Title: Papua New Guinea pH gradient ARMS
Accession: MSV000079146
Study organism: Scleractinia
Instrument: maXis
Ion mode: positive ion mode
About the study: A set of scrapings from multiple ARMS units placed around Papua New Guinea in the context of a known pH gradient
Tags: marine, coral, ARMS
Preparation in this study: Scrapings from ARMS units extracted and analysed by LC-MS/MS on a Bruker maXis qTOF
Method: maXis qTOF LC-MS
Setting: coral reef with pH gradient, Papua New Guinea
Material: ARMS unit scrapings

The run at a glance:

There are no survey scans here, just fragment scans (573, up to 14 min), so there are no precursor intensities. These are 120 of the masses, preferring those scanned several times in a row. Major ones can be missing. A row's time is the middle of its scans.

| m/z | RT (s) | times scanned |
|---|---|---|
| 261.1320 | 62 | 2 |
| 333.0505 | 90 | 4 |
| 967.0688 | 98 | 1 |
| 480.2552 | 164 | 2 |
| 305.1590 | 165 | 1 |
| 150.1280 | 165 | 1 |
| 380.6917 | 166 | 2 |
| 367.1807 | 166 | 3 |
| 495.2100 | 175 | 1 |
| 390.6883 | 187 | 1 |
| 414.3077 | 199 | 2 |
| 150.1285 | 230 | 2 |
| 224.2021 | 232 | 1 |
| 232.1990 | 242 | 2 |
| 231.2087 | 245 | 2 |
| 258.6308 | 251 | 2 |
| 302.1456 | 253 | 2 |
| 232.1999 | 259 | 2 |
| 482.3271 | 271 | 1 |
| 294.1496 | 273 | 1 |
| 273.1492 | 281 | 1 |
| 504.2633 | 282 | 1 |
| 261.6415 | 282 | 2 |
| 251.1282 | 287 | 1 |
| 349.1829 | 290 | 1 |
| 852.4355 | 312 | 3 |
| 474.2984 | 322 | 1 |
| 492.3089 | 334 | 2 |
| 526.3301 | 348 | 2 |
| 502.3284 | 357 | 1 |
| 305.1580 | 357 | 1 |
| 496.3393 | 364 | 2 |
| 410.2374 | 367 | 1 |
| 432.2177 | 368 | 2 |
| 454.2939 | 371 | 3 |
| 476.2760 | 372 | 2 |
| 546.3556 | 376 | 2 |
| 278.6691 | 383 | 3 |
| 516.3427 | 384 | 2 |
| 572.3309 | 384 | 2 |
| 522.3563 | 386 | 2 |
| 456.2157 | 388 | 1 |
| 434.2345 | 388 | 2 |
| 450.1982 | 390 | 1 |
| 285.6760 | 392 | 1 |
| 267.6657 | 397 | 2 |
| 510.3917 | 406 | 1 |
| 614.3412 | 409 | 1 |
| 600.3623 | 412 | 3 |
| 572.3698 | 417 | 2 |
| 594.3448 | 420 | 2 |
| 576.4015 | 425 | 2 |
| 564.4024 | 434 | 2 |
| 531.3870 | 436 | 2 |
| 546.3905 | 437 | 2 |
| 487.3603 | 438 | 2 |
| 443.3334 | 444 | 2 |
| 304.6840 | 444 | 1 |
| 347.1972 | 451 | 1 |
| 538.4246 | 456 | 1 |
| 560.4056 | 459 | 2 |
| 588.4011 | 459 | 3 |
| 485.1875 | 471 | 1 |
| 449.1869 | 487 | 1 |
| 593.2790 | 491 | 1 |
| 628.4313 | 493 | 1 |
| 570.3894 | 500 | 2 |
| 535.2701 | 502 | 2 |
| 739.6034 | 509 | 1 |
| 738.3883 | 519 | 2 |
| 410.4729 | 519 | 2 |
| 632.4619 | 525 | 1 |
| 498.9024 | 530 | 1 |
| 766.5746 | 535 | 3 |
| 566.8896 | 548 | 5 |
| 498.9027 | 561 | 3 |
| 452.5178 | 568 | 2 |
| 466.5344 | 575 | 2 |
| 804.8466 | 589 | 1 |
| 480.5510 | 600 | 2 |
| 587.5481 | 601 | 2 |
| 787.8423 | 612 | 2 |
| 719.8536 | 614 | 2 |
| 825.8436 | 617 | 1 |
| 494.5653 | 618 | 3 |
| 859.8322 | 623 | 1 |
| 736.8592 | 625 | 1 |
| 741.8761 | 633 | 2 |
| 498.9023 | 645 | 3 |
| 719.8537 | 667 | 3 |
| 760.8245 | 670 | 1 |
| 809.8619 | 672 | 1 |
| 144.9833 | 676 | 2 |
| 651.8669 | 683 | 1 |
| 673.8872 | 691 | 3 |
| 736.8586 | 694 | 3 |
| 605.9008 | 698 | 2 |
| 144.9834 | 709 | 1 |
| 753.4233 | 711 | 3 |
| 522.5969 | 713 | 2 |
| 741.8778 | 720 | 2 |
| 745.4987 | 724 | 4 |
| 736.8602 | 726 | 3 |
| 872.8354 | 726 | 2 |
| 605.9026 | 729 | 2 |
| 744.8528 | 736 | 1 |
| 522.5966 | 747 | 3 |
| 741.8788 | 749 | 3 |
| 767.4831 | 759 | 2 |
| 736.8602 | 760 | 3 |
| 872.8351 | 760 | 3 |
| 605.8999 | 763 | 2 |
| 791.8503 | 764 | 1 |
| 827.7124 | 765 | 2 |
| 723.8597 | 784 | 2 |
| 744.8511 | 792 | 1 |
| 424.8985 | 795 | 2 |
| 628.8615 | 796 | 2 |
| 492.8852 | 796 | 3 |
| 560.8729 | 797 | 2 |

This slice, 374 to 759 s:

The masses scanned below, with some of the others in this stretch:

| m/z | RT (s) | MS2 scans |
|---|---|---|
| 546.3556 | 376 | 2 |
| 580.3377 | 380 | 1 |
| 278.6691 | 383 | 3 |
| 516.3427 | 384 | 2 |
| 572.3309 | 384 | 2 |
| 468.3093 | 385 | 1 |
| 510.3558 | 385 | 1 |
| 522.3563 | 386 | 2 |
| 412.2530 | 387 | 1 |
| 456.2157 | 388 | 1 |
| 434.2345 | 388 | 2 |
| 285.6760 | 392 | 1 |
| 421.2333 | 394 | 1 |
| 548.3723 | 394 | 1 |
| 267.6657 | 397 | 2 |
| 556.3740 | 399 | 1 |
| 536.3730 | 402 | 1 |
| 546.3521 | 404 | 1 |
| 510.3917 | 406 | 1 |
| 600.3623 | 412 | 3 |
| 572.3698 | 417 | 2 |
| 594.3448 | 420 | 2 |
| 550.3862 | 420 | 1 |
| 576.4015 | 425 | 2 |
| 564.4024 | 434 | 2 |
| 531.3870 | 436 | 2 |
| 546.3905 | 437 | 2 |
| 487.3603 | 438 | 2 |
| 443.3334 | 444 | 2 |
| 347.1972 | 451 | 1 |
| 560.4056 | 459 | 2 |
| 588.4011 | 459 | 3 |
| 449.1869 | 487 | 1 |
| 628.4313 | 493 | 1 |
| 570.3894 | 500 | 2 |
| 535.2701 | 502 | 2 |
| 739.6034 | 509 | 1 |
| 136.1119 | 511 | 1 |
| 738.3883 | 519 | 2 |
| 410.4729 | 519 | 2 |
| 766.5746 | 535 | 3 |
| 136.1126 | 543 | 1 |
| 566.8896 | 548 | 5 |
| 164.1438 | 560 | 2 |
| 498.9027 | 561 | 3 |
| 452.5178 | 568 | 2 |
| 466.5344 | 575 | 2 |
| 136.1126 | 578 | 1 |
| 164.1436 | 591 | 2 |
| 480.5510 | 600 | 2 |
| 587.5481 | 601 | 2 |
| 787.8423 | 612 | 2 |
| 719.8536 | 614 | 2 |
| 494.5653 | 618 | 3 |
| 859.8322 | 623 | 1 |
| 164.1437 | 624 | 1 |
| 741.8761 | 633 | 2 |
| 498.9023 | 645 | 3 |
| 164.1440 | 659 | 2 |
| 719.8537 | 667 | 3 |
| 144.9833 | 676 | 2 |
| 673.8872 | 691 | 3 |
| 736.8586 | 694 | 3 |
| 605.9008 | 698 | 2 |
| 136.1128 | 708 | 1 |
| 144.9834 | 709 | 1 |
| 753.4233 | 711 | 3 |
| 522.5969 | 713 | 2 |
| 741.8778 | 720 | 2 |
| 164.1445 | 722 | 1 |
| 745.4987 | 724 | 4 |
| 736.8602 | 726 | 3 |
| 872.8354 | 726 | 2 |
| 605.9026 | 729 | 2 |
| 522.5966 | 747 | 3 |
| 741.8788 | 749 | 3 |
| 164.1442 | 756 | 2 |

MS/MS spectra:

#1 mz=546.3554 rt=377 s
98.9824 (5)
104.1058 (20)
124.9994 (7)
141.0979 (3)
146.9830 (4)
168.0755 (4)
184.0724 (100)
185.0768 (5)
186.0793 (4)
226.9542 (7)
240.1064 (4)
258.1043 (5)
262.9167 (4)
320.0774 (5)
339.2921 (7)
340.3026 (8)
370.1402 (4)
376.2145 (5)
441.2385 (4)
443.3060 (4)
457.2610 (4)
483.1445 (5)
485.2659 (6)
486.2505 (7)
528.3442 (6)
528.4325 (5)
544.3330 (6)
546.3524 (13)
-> Tentatively the lipid LPC 20:3 (C28H52NO7P, [M+H]+). (p = 0.58).
Peaks: 98.9824 = H4O4P+; 104.1058 = C5H14NO+; 124.9994 = C2H6O4P+; 146.9830 = C4H4O4P+; 184.0724 = C5H15NO4P+; 339.2921 = C21H39O3+; 528.3442 = C28H51NO6P+ (loss of H2O); 546.3524 = C28H53NO7P+ precursor

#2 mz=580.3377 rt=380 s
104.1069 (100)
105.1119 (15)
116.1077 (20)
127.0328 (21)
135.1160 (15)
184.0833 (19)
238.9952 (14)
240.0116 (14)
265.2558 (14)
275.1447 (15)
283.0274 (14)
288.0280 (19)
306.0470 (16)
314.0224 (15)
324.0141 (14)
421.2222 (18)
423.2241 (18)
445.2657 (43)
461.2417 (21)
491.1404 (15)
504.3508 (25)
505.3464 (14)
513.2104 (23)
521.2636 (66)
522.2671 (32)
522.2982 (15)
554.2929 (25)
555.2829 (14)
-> Tentatively the lipid LPC 21:4 (C29H52NO7P, [M+Na]+). Another ion of the same compound would help confirm this. (p = 0.61).
Peaks: 104.1069 = C5H14NO+; 116.1077 = C6H14NO+; 135.1160 = C10H15+; 521.2636 = C26H43NaO7P+ (loss of C3H9N)

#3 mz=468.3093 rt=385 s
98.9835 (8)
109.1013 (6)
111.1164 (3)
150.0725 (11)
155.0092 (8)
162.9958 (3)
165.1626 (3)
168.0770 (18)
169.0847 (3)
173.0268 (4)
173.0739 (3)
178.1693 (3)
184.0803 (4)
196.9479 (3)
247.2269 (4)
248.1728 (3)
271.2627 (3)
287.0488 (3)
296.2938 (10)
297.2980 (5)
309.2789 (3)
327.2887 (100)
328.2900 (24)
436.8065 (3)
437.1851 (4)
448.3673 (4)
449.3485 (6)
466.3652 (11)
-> The ion is C22H47NO7P+. (p = 0.99). Likely class: Glycerophospholipids.
Peaks: 98.9835 = H4O4P+; 109.1013 = C8H13+; 155.0092 = C3H8O5P+; 168.0770 = C5H15NO3P+; 296.2938 = C19H38NO+; 327.2887 = C20H39O3+

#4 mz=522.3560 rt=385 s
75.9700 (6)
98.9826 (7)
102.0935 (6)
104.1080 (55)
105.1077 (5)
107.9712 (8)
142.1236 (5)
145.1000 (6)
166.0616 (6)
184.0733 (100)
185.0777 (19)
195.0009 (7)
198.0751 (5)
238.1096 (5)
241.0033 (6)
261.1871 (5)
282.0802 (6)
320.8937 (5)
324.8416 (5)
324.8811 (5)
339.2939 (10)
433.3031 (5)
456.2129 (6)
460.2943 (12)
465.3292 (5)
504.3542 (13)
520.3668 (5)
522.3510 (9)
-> The ion is C26H53NO7P+. (p = 0.97). Likely class: Glycerophospholipids.
Peaks: 98.9826 = H4O4P+; 104.1080 = C5H14NO+; 142.1236 = C8H16NO+; 145.1000 = C11H13+; 166.0616 = C5H13NO3P+; 198.0751 = C9H12NO4+; 261.1871 = C17H25O2+; 433.3031 = C23H46O5P+ (loss of C3H7NO2); 465.3292 = C24H50O6P+ (loss of C2H3NO); 522.3510 = C26H53NO7P+ precursor

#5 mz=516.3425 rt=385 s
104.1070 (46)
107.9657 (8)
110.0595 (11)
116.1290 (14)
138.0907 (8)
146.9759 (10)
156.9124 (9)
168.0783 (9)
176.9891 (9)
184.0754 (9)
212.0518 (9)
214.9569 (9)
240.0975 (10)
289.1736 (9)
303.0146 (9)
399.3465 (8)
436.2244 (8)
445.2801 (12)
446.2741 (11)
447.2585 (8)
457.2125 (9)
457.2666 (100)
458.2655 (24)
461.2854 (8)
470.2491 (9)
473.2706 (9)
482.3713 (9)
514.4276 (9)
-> Tentative composition C25H52NNaO6P+. (p = 0.89).
Peaks: 104.1070 = C5H14NO+; 110.0595 = C6H8NO+; 138.0907 = C8H12NO+; 457.2666 = C22H43NaO6P+ (loss of C3H9N); 458.2655 = C21H42NNaO6P+ (loss of C4H10)

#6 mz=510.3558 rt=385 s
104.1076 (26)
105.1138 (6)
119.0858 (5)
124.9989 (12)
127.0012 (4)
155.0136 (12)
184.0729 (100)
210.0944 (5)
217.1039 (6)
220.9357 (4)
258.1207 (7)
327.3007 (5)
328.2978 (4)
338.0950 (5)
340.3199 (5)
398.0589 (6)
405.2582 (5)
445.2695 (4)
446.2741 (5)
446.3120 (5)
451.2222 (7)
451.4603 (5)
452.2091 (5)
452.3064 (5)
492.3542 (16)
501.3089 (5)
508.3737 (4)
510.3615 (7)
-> Tentatively the lipid LPC 17:0 (C25H52NO7P, [M+H]+). (p = 0.58).
Peaks: 104.1076 = C5H14NO+; 119.0858 = C9H11+; 124.9989 = C2H6O4P+; 127.0012 = C5H3O4+; 184.0729 = C5H15NO4P+; 327.3007 = C24H39+; 328.2978 = C23H38N+; 340.3199 = C21H42NO2+

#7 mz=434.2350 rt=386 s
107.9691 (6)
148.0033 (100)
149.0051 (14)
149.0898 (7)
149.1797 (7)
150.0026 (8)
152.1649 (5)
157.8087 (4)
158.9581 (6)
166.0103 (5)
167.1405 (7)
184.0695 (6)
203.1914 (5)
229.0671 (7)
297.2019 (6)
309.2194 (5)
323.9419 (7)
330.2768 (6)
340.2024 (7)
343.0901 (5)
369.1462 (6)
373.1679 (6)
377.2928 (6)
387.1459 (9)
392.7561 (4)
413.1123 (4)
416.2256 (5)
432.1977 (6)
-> Ion C22H37NNaO4S+, likely [M+Na]+ of C22H37NO4S; structure open. Another ion of the same compound would help confirm this. (p = 0.78).
Peaks: 166.0103 = C5H5NNaO4+; 167.1405 = C9H20NaO+; 416.2256 = C22H35NNaO3S+ (loss of H2O)

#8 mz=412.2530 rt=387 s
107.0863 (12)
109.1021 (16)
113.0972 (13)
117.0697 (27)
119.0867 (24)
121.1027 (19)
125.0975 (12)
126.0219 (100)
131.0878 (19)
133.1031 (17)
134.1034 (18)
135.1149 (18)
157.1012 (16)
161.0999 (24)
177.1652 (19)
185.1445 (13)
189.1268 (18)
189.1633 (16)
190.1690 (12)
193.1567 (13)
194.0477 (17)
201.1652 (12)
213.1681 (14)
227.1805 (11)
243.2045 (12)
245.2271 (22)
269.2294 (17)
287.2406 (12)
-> Elutes with scan 7, and together they fit one molecule, C22H37NO4S, as [M+Na]+ there and [M+H]+ here. Tentatively the lipid FA 20:4 amide of taurine (C22H37NO4S, [M+H]+). (p = 0.54).
Peaks: 107.0863 = C8H11+; 109.1021 = C8H13+; 113.0972 = C7H13O+; 117.0697 = C9H9+; 121.1027 = C9H13+; 125.0975 = C8H13O+; 126.0219 = C2H8NO3S+; 131.0878 = C7H15S+; 133.1031 = C7H17S+; 135.1149 = C10H15+; 157.1012 = C12H13+; 161.0999 = C8H17OS+; 177.1652 = C13H21+; 189.1268 = C13H17O+; 189.1633 = C14H21+; 193.1567 = C13H21O+; 194.0477 = C6H12NO4S+; 213.1681 = C13H25S+; 269.2294 = C17H33S+; 287.2406 = C17H35OS+

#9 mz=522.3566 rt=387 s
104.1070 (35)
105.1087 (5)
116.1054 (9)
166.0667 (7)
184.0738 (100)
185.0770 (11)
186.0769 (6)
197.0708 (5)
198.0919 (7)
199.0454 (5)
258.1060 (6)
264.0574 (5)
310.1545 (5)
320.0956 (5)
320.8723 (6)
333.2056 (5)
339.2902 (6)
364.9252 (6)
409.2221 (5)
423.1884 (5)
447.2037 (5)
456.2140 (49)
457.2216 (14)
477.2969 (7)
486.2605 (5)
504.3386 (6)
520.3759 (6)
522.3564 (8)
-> The ion is C26H53NO7P+. (p = 0.98). Likely class: Glycerophospholipids.
Peaks: 104.1070 = C5H14NO+; 116.1054 = C6H14NO+; 198.0919 = C13H12NO+; 339.2902 = C21H39O3+; 477.2969 = C24H46O7P+ (loss of C2H7N); 504.3386 = C26H51NO6P+ (loss of H2O); 522.3564 = C26H53NO7P+ precursor

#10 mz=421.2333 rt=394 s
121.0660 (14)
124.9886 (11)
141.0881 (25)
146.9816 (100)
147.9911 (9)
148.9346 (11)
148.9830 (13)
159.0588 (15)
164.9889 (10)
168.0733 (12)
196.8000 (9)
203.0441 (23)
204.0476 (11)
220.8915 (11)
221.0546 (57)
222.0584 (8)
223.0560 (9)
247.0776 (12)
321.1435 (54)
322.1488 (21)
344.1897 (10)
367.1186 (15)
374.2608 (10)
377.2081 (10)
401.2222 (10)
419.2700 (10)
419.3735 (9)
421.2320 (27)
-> [M+Na]+ of C18H39O7P; best candidate, uncertain: Tri(butoxyethyl)phosphate, CCCCOCCOP(=O)(OCCOCCCC)OCCOCCCC. (p = 0.61). Likely class: Organic phosphoric acids and derivatives.
Ranked candidates for C18H39O7P [M+Na]+: Tri(butoxyethyl)phosphate, CCCCOCCOP(=O)(OCCOCCCC)OCCOCCCC, p=0.65; something else, p=0.35
Peaks: 121.0660 = C8H9O+; 141.0881 = C6H14NaO2+; 146.9816 = C2H5NaO4P+; 321.1435 = C12H27NaO6P+; 421.2320 = C18H39NaO7P+ precursor

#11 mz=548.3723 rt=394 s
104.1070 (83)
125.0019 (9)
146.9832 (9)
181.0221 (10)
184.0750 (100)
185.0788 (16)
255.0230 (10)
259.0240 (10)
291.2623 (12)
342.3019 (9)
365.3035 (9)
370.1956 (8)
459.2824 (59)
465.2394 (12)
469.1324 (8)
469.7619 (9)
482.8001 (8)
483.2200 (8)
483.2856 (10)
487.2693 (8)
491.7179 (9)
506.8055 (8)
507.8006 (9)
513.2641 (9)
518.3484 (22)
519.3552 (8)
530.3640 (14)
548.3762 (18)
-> Tentatively the lipid LPC 20:2 (C28H54NO7P, [M+H]+). (p = 0.58).
Peaks: 104.1070 = C5H14NO+; 146.9832 = C4H4O4P+; 184.0750 = C12H10NO+; 342.3019 = C20H40NO3+; 365.3035 = C23H41O3+; 370.1956 = C15H33NO7P+; 459.2824 = C24H44O6P+ (loss of C4H11NO); 530.3640 = C28H53NO6P+ (loss of H2O)

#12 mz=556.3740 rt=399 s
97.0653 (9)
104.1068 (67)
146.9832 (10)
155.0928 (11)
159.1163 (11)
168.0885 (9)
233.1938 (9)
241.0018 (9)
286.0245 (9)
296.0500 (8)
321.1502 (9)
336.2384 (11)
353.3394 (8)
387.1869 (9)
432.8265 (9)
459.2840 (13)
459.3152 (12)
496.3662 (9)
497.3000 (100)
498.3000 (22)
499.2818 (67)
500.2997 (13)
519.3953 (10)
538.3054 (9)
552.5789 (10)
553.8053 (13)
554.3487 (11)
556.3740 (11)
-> Tentatively the lipid LPC O-20:2 (C28H56NO6P, [M+Na]+). (p = 0.58).
Peaks: 97.0653 = C6H9O+; 104.1068 = C5H14NO+; 159.1163 = C12H15+; 353.3394 = C23H45O2+; 387.1869 = C17H33NaO6P+; 459.3152 = C23H49NaO5P+ (loss of C5H7NO); 497.3000 = C25H47NaO6P+ (loss of C3H9N); 556.3740 = C28H56NNaO6P+ precursor

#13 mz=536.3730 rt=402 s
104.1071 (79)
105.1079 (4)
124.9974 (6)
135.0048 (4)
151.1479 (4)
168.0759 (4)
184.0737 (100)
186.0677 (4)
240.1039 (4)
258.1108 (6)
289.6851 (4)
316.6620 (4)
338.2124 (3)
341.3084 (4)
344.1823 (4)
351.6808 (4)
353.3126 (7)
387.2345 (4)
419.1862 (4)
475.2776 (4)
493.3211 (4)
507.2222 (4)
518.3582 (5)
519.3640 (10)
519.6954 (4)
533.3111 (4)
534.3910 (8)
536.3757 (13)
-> Likely the lipid LPC 19:1 (C27H54NO7P, [M+H]+). (p = 0.75).
Peaks: 104.1071 = C5H14NO+; 518.3582 = C27H53NO6P+ (loss of H2O); 536.3757 = C27H55NO7P+ precursor

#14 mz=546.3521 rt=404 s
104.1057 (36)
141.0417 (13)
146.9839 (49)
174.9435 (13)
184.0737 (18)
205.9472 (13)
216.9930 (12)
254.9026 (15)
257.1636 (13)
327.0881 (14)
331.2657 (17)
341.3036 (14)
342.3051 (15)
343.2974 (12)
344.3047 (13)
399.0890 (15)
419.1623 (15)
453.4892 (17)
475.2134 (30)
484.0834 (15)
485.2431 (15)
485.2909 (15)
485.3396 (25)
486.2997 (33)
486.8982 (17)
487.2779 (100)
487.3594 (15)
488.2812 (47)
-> Tentatively the lipid LPC 18:0 or its isomer PC O-18:0 (C26H54NO7P, [M+Na]+). (p = 0.55).
Peaks: 104.1057 = C5H14NO+; 146.9839 = C4H4O4P+; 341.3036 = C21H41O3+; 486.2997 = C23H46NNaO6P+ (loss of C3H8O); 487.2779 = C23H45NaO7P+ (loss of C3H9N)

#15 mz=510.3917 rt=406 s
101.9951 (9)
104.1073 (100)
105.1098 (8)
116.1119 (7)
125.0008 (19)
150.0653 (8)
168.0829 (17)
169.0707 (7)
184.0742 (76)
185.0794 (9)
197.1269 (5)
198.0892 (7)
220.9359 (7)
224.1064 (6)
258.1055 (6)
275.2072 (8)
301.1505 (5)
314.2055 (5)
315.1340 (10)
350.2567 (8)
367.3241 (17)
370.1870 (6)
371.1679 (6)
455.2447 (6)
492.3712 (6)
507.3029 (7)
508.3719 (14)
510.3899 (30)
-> Ion C26H57NO6P+, likely [M+H]+ of C26H56NO6P; structure open.

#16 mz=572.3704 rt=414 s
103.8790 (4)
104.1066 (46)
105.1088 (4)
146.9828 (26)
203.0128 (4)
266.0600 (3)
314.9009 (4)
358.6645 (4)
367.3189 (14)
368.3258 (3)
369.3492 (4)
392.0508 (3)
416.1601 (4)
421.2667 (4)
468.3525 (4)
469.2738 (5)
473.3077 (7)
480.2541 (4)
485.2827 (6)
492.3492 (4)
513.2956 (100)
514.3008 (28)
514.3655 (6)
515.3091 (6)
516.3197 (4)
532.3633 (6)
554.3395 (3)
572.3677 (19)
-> Ion C28H56NNaO7P+, likely [M+Na]+ of C28H56NO7P; structure open. (p = 0.94). Likely class: Glycerophospholipids.
Peaks: 104.1066 = C5H14NO+; 513.2956 = C25H47NaO7P+ (loss of C3H9N); 515.3091 = C25H49NaO7P+ (loss of C3H7N); 572.3677 = C28H56NNaO7P+ precursor

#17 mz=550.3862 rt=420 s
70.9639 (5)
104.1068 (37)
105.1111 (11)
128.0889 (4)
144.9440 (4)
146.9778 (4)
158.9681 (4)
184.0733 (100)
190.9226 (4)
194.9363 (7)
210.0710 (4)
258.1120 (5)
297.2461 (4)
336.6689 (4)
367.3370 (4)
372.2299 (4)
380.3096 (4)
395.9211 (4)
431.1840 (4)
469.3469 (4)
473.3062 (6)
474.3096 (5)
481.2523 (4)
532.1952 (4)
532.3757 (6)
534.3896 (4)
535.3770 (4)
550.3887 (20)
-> Appears at about the same time as scan 16, and together they fit one molecule, C28H56NO7P, as [M+Na]+ there and [M+H]+ here. Tentatively the lipid LPC 20:1 (C28H56NO7P, [M+H]+). (p = 0.65).
Peaks: 104.1068 = C5H14NO+; 473.3062 = C25H46O6P+; 532.3757 = C28H55NO6P+ (loss of H2O); 550.3887 = C28H57NO7P+ precursor

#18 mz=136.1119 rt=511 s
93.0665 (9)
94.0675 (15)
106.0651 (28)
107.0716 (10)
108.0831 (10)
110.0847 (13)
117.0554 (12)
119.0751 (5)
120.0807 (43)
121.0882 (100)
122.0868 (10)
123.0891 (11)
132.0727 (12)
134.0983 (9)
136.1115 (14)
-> The ion is C9H14N+. (p = 1.00). Likely class: Pyridines and derivatives.
Peaks: 106.0651 = C7H8N+ (loss of C2H6); 120.0807 = C8H10N+ (loss of CH4); 136.1115 = C9H14N+ precursor

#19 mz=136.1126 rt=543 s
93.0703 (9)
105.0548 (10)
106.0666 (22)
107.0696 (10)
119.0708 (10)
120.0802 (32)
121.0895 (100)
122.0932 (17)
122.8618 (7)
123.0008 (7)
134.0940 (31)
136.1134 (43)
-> The ion is C9H14N+. (p = 1.00).
Peaks: 93.0703 = C7H9+ (loss of C2H5N); 106.0666 = C7H8N+ (loss of C2H6); 120.0802 = C8H10N+ (loss of CH4); 136.1134 = C9H14N+ precursor

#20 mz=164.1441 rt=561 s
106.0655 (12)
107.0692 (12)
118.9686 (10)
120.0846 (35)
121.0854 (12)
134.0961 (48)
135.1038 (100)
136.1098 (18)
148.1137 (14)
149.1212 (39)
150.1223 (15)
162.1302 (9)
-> Ion C11H18N+, likely [M+H]+ of C11H17N; structure open. (p = 0.99). Likely class: Pyridines and derivatives.
Peaks: 106.0655 = C7H8N+ (loss of C4H10); 134.0961 = C9H12N+ (loss of C2H6)

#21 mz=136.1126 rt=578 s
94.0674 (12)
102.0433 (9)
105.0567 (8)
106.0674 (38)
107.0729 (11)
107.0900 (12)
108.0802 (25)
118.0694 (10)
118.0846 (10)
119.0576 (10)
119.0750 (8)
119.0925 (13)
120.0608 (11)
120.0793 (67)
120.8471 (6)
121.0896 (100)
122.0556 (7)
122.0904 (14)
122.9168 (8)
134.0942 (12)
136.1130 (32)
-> The ion is C9H14N+. (p = 1.00). Likely class: Pyridines and derivatives.
Peaks: 108.0802 = C7H10N+ (loss of C2H4); 120.0793 = C8H10N+ (loss of CH4); 136.1130 = C9H14N+ precursor

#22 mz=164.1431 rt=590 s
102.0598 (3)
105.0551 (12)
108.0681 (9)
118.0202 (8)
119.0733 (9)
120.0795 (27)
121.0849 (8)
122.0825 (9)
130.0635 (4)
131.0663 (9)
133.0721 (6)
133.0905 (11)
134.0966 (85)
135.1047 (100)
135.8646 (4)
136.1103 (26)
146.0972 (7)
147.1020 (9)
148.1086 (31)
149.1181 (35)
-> Ion C11H18N+, likely [M+H]+ of C11H17N; structure open. (p = 0.95).
Peaks: 120.0795 = C8H10N+ (loss of C3H8); 134.0966 = C9H12N+ (loss of C2H6)

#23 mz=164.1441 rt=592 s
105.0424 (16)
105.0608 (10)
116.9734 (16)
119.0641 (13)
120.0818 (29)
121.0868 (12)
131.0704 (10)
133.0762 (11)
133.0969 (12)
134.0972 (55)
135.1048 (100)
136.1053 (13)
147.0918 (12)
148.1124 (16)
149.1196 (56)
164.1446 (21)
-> Ion C11H18N+, likely [M+H]+ of C11H17N; structure open. (p = 0.94).
Peaks: 120.0818 = C8H10N+ (loss of C3H8); 134.0972 = C9H12N+ (loss of C2H6); 148.1124 = C10H14N+ (loss of CH4); 164.1446 = C11H18N+ precursor

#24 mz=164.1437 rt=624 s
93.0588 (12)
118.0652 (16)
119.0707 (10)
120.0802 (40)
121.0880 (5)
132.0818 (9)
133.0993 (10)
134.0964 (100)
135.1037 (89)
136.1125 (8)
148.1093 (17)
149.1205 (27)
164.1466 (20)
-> Ion C11H18N+, likely [M+H]+ of C11H17N; structure open. (p = 0.97). Likely class: Pyridines and derivatives.
Peaks: 120.0802 = C8H10N+ (loss of C3H8); 133.0993 = C10H13+ (loss of CH5N); 134.0964 = C9H12N+ (loss of C2H6); 136.1125 = C9H14N+ (loss of C2H4)

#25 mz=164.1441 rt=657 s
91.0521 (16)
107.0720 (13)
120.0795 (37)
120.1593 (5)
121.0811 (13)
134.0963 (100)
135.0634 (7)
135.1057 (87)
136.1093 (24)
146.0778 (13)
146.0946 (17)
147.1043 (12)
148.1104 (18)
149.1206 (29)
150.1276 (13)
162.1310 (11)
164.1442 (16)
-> Ion C11H18N+, likely [M+H]+ of C11H17N; structure open. (p = 0.95).
Peaks: 91.0521 = C7H7+ (loss of C4H11N); 120.0795 = C8H10N+ (loss of C3H8); 134.0963 = C9H12N+ (loss of C2H6); 148.1104 = C10H14N+ (loss of CH4); 150.1276 = C10H16N+ (loss of CH2); 164.1442 = C11H18N+ precursor

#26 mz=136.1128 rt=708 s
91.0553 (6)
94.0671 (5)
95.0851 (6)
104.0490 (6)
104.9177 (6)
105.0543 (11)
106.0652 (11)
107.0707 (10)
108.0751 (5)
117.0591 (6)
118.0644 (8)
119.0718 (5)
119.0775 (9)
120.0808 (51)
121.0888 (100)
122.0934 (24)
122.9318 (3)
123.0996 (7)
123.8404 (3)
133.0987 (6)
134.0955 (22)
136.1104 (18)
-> The ion is C9H14N+. (p = 1.00). Likely class: Pyridines and derivatives.
Peaks: 91.0553 = C7H7+ (loss of C2H7N); 95.0851 = C7H11+ (loss of C2H3N); 106.0652 = C7H8N+ (loss of C2H6); 120.0808 = C8H10N+ (loss of CH4); 136.1104 = C9H14N+ precursor

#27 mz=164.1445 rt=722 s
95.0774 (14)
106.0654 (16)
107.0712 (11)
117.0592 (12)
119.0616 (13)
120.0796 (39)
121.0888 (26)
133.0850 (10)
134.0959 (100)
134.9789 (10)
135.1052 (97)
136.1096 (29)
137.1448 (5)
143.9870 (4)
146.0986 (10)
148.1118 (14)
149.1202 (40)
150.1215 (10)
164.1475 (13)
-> Ion C11H18N+, likely [M+H]+ of C11H17N; structure open. (p = 0.98). Likely class: Pyridines and derivatives.
Peaks: 106.0654 = C7H8N+ (loss of C4H10); 120.0796 = C8H10N+ (loss of C3H8); 134.0959 = C9H12N+ (loss of C2H6); 148.1118 = C10H14N+ (loss of CH4)

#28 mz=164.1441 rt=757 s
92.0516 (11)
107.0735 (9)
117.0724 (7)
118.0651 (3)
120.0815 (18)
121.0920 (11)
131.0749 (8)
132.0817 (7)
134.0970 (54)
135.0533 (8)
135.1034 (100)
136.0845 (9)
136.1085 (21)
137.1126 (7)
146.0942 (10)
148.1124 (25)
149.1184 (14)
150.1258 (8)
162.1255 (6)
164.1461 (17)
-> Ion C11H18N+, likely [M+H]+ of C11H17N; structure open. (p = 0.97). Likely class: Pyridines and derivatives.
Peaks: 120.0815 = C8H10N+ (loss of C3H8); 134.0970 = C9H12N+ (loss of C2H6); 148.1124 = C10H14N+ (loss of CH4); 150.1258 = C10H16N+ (loss of CH2)

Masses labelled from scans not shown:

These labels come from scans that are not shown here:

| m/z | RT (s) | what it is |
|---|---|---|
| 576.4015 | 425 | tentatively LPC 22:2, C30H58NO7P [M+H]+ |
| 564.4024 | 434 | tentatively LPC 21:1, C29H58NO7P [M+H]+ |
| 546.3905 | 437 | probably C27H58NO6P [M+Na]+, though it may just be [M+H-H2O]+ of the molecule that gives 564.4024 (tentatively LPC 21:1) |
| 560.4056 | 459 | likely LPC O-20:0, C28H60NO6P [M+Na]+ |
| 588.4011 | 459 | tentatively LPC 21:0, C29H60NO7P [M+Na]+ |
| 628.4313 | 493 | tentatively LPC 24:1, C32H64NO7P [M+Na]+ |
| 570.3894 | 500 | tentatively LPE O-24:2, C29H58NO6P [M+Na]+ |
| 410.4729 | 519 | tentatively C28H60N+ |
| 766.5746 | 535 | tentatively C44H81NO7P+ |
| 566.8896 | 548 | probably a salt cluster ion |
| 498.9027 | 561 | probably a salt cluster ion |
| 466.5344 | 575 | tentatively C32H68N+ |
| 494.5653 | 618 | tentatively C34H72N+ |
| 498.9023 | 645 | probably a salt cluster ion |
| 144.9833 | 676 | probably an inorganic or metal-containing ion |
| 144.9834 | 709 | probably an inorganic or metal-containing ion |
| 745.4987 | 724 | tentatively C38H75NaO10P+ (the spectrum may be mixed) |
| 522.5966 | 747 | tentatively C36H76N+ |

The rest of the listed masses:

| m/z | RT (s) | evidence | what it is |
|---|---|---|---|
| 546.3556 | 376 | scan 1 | tentatively LPC 20:3, C28H52NO7P [M+H]+ |
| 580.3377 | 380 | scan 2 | tentatively LPC 21:4, C29H52NO7P [M+Na]+ |
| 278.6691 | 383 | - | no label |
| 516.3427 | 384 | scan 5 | tentatively C25H52NNaO6P+ |
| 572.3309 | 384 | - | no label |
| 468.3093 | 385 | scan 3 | C22H47NO7P+ |
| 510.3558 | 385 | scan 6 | tentatively LPC 17:0, C25H52NO7P [M+H]+ |
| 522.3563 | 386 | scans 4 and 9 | C26H53NO7P+ |
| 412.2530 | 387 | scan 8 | tentatively FA 20:4 amide of taurine, C22H37NO4S [M+H]+ |
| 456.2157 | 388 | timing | probably [M+2Na-H]+ of the molecule that gives 412.2530 (tentatively FA 20:4 amide of taurine) |
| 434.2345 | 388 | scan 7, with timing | probably [M+Na]+ of the molecule that gives 412.2530 (tentatively FA 20:4 amide of taurine) |
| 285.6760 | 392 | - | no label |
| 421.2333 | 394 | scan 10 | tentatively Tri(butoxyethyl)phosphate, C18H39O7P [M+Na]+, usually a lab contaminant |
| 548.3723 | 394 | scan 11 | tentatively LPC 20:2, C28H54NO7P [M+H]+ |
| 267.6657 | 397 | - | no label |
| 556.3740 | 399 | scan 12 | tentatively LPC O-20:2, C28H56NO6P [M+Na]+ |
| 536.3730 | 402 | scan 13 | likely LPC 19:1, C27H54NO7P [M+H]+ |
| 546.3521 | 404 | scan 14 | tentatively LPC 18:0 or its isomer PC O-18:0, C26H54NO7P [M+Na]+ |
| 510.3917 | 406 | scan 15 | probably C26H56NO6P [M+H]+ |
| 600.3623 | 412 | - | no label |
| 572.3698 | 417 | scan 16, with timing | probably [M+Na]+ of the molecule that gives 550.3862 (tentatively LPC 20:1) |
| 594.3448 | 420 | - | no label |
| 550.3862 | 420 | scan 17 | tentatively LPC 20:1, C28H56NO7P [M+H]+ |
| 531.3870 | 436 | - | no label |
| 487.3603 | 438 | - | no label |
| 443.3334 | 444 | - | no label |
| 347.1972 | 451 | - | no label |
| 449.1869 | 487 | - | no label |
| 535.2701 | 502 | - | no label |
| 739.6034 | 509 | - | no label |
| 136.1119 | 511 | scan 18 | C9H14N+ |
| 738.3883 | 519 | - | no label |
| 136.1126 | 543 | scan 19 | C9H14N+ |
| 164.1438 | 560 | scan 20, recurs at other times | probably C11H17N [M+H]+ (perhaps background, or a peak's tail) |
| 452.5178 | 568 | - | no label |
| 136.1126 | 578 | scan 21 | C9H14N+ |
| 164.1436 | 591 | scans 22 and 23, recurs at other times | probably C11H17N [M+H]+ (perhaps background, or a peak's tail) |
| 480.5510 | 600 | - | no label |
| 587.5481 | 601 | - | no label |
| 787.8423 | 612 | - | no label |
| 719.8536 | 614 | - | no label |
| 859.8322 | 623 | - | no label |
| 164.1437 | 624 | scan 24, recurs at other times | probably C11H17N [M+H]+ (perhaps background, or a peak's tail) |
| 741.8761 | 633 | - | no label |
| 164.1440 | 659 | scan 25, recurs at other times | probably C11H17N [M+H]+ (perhaps background, or a peak's tail) |
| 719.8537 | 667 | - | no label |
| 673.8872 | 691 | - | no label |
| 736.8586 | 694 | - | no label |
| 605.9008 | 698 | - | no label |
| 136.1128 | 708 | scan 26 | C9H14N+ |
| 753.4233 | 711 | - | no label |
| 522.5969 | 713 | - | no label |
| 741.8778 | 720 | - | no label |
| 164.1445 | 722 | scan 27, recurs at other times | probably C11H17N [M+H]+ (perhaps background, or a peak's tail) |
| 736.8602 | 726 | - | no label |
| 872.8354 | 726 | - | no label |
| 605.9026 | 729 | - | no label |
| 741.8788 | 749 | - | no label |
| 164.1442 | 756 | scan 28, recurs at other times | probably C11H17N [M+H]+ (perhaps background, or a peak's tail) |

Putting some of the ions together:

- At 387 s, 3 masses probably come from one molecule, tentatively FA 20:4 amide of taurine (C22H37NO4S): 412.2530 [M+H]+, 434.2345 [M+Na]+ and 456.2157 [M+2Na-H]+.
- At 420 s, 2 masses probably come from one molecule, tentatively LPC 20:1 (C28H56NO7P): 550.3862 [M+H]+ and 572.3698 [M+Na]+.